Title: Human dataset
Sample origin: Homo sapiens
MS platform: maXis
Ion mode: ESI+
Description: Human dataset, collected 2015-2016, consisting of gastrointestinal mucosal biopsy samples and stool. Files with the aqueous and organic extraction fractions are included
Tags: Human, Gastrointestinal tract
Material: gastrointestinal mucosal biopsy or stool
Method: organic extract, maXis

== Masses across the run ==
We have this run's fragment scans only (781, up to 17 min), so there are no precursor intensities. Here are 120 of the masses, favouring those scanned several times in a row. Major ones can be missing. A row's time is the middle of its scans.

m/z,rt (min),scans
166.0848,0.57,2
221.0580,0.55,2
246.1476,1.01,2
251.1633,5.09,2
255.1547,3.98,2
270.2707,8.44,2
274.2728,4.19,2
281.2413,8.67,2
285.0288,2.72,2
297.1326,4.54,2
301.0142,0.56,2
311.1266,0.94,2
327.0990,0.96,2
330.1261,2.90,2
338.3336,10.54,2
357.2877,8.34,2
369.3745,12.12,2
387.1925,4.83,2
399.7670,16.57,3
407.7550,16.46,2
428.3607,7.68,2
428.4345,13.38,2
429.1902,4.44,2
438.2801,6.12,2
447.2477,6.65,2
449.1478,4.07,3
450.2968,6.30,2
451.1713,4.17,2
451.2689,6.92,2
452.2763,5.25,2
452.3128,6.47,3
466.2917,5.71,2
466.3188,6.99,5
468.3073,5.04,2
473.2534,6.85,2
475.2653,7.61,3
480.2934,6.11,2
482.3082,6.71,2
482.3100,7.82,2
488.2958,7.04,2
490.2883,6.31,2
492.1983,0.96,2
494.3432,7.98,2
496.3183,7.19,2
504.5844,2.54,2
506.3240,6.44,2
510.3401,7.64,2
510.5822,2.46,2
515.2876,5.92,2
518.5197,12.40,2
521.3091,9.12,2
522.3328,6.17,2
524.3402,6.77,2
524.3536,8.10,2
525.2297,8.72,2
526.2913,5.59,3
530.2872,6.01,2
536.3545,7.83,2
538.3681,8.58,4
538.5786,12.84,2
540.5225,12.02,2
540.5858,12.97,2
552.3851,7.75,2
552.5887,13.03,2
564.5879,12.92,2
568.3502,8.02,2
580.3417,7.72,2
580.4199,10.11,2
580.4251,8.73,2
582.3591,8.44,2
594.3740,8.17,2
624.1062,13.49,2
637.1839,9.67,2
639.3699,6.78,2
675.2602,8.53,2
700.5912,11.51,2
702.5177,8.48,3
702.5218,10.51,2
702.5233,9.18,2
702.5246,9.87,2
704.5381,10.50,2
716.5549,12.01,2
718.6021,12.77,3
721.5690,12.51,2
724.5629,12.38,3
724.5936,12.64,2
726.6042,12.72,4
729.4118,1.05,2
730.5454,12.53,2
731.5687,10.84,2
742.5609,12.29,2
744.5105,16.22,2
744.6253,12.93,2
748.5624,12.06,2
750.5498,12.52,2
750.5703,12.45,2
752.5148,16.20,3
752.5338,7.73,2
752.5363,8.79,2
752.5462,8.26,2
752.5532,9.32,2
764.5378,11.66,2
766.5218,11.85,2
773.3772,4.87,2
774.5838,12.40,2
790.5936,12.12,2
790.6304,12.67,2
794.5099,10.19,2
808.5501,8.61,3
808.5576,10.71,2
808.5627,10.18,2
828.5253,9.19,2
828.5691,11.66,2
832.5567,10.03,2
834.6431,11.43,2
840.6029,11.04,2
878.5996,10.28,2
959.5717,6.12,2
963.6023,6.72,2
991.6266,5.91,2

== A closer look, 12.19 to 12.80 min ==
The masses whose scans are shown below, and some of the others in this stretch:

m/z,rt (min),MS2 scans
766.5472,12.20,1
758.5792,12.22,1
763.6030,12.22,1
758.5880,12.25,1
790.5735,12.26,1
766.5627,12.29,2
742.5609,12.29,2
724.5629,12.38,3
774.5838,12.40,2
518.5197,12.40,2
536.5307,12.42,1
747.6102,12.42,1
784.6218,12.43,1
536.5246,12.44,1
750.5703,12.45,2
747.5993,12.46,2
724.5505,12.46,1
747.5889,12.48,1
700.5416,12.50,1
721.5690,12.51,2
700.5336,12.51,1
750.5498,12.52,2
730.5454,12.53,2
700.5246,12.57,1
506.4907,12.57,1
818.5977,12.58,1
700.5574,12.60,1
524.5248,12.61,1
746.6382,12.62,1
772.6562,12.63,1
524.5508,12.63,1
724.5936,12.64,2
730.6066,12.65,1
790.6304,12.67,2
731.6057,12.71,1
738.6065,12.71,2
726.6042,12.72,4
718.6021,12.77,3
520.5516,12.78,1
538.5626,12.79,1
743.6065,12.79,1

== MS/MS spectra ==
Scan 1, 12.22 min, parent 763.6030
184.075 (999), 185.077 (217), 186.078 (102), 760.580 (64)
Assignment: A weak lead: PC 34:0, C42H84NO8P, [M+H]+. What was isolated is the M+1 isotope of that ion.

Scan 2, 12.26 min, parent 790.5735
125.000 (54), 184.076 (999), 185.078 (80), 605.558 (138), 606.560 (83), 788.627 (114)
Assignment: A weak lead: PC O-38:6;O, C46H82NO8P, [M+H-H2O]+. This scan alone may not settle the call.
Fragment ions: 125.000: C2H6O4P+; 184.076: C12H10NO+

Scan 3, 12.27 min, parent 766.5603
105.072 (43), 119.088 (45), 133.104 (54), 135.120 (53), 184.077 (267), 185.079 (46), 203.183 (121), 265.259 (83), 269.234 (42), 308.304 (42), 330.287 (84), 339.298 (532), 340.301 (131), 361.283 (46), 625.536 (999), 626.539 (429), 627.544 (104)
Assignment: Tentative composition C40H81NO10P+. This scan alone may not settle the call.
Fragment ions: 361.283: C20H42O3P+; 625.536: C38H73O6+

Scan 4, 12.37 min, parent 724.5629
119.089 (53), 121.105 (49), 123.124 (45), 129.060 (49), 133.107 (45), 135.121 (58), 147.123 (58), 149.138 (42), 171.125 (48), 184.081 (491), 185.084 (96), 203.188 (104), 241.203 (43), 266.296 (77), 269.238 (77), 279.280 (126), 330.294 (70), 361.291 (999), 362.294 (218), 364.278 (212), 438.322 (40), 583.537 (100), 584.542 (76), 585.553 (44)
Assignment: Tentative composition C42H79NO6P+. Another ion of the same compound would help confirm this.

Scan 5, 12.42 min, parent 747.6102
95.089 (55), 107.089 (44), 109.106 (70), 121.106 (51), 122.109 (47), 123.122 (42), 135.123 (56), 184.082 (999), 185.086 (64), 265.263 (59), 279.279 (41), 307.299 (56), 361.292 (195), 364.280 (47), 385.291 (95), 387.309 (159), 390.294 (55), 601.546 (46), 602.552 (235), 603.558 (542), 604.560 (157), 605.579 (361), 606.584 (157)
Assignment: Tentative composition C42H85NO7P+. What was isolated is the M+1 isotope of that ion.

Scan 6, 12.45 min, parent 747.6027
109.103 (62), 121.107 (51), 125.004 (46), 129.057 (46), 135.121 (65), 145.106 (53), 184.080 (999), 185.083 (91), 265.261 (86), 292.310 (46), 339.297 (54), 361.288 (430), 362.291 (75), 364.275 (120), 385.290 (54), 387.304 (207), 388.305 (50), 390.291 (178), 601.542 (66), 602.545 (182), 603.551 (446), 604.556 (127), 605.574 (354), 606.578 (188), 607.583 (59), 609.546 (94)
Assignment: Tentative composition C41H84N2O7P+. Another ion of the same compound would help confirm this.

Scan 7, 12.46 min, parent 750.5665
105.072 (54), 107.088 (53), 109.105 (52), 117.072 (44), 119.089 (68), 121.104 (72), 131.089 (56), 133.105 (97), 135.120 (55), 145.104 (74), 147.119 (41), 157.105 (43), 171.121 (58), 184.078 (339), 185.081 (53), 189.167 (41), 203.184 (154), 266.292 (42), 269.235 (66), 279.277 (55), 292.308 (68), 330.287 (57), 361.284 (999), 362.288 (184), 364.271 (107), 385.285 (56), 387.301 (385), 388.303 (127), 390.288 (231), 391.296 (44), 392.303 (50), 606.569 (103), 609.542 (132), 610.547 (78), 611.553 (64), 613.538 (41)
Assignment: Tentative composition C40H81NO9P+. This scan alone may not settle the call.
Fragment ions: 361.284: C20H42O3P+; 364.271: C18H38NO6+; 609.542: C38H73O5+; 611.553: C38H76O3P+; 613.538: C37H73O6+

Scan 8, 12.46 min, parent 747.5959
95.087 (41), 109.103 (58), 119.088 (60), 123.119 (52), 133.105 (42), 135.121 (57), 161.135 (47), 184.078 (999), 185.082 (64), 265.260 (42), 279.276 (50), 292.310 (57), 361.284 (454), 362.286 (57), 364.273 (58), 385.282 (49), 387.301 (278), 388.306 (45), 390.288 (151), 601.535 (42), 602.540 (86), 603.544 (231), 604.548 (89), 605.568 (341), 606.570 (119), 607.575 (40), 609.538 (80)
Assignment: Tentative composition C41H84N2O7P+. Another ion of the same compound would help confirm this.
Fragment ions: 605.568: C35H78N2O3P+

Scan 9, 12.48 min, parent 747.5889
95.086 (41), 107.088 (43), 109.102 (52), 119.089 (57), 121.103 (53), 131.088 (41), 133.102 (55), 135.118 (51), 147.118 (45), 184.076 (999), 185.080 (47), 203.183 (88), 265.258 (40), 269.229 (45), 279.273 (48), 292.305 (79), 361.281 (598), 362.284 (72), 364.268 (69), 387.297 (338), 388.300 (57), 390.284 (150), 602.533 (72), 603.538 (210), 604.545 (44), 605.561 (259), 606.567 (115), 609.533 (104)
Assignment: By mass alone: 133.102 C10H13+, 109.102 C8H13+.

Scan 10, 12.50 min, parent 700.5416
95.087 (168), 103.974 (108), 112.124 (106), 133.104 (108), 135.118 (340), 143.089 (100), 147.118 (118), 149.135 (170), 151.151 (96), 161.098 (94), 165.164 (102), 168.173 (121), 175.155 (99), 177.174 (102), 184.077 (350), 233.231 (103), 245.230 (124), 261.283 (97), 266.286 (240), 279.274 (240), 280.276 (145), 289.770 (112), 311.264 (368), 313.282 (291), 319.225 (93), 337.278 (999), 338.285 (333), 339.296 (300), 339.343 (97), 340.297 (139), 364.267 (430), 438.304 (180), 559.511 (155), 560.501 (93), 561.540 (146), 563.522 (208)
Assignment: By mass alone: 168.173 C11H22N+, 165.164 C12H21+, 147.118 C11H15+.

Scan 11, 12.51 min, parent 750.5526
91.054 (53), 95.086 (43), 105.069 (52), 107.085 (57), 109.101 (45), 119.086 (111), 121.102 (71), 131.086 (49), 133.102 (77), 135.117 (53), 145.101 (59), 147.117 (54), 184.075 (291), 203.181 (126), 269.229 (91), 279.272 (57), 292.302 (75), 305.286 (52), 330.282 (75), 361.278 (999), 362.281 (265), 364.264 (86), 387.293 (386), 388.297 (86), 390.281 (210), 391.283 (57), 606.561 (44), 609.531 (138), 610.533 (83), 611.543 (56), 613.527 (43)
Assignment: Losses from the precursor: C2H8NO4P to 609.531. By mass alone: 147.117 C11H15+, 145.101 C11H13+, 135.117 C10H15+, 121.102 C9H13+, 119.086 C9H11+, 107.085 C8H11+, 105.069 C8H9+, 91.054 C7H7+.

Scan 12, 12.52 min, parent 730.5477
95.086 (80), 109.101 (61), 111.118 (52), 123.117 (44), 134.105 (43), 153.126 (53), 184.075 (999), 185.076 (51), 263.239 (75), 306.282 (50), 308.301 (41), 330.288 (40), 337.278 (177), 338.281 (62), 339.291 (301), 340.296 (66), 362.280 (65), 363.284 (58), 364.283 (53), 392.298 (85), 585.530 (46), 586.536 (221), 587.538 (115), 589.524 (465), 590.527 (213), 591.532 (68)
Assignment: By mass alone: 111.118 C8H15+, 109.101 C8H13+, 95.086 C7H11+.

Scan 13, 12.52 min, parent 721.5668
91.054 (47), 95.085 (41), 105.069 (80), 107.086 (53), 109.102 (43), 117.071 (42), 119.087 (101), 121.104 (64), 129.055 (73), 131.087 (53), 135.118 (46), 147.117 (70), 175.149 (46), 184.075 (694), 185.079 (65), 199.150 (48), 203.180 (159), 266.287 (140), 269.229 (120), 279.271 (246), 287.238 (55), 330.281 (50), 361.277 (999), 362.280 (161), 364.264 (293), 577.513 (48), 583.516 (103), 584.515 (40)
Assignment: By mass alone: 147.117 C11H15+, 107.086 C8H11+.

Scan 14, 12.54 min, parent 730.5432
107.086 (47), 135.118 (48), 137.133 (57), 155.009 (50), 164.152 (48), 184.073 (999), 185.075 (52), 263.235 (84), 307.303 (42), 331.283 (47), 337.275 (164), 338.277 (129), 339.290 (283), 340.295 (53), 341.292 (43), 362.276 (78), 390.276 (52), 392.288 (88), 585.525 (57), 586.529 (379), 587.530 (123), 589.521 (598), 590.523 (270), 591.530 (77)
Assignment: Composition C40H77NO8P+; not identified further. This scan alone may not settle the call.
Fragment ions: 107.086: C8H11+; 137.133: C10H17+; 155.009: C3H8O5P+; 184.073: C5H15NO4P+; 263.235: C18H31O+; 331.283: C19H39O4+; 339.290: C21H39O3+; 585.525: C39H69O3+; 586.529: C35H73NO3P+; 589.521: C38H69O4+; 591.530: C38H71O4+

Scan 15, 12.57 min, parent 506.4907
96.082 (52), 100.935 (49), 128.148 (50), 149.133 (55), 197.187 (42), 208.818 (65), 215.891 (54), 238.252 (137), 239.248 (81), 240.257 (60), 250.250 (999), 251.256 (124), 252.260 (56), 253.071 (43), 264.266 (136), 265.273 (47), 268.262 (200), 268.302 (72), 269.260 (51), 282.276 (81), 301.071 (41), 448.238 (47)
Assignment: Composition C33H64NO2+; not identified further. This scan alone may not settle the call. Much of the strong signal is not assigned to this ion.

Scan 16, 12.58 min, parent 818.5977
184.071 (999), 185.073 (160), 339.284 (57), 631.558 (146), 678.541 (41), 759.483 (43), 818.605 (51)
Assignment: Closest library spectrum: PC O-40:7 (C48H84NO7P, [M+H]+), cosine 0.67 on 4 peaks; too weak to name it.

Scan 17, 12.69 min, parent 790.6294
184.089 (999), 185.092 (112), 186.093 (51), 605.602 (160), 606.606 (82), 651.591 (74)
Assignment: Tentative composition C44H89NO8P+. Likely class: Glycerophospholipids.
Fragment ions: 651.591: C41H79O5+

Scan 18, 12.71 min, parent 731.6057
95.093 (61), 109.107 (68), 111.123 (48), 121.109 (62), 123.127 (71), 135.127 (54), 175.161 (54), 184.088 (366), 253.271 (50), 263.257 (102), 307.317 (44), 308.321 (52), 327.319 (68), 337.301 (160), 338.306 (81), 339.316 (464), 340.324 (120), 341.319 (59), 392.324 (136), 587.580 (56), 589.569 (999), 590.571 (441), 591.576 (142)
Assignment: Tentative formulas, best first: C41H84N2O6P+, score 0.20.

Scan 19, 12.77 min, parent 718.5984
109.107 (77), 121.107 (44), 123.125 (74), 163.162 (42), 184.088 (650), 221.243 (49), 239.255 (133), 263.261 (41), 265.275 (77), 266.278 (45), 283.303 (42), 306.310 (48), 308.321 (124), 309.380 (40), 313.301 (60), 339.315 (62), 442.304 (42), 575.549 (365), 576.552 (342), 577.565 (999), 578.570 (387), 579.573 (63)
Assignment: Tentative composition C44H80NO6+. This scan alone may not settle the call.
Fragment ions: 575.549: C42H71+; 576.552: C41H70N+; 577.565: C42H73+

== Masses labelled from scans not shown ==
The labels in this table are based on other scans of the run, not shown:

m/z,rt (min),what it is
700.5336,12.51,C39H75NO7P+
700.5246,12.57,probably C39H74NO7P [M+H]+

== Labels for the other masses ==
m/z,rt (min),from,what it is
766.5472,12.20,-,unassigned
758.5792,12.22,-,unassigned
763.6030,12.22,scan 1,perhaps an isotope peak of C42H85NO8P+
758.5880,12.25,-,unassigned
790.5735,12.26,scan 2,"tentatively PC O-38:6;O, C46H82NO8P [M+H-H2O]+"
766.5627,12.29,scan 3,tentatively C40H81NO10P+
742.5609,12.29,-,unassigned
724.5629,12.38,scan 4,tentatively C42H79NO6P+
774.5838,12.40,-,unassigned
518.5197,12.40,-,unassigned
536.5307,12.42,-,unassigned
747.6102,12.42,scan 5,perhaps an isotope peak of C42H85NO7P+
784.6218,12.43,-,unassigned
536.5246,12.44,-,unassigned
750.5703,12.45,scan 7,tentatively C40H81NO9P+
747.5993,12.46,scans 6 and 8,tentatively C41H84N2O7P+
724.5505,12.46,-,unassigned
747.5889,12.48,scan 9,unassigned
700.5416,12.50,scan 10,unassigned
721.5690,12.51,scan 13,unassigned
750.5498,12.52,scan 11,unassigned
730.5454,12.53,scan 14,probably C40H77NO8P+
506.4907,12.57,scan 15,probably C33H64NO2+ (the spectrum may be mixed)
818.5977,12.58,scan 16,unassigned
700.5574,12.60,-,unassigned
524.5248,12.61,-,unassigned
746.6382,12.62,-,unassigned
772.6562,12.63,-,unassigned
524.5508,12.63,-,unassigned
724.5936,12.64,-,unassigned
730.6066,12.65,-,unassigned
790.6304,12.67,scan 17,tentatively C44H89NO8P+
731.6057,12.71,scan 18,unassigned
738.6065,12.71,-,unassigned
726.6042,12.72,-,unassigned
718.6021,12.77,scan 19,tentatively C44H80NO6+
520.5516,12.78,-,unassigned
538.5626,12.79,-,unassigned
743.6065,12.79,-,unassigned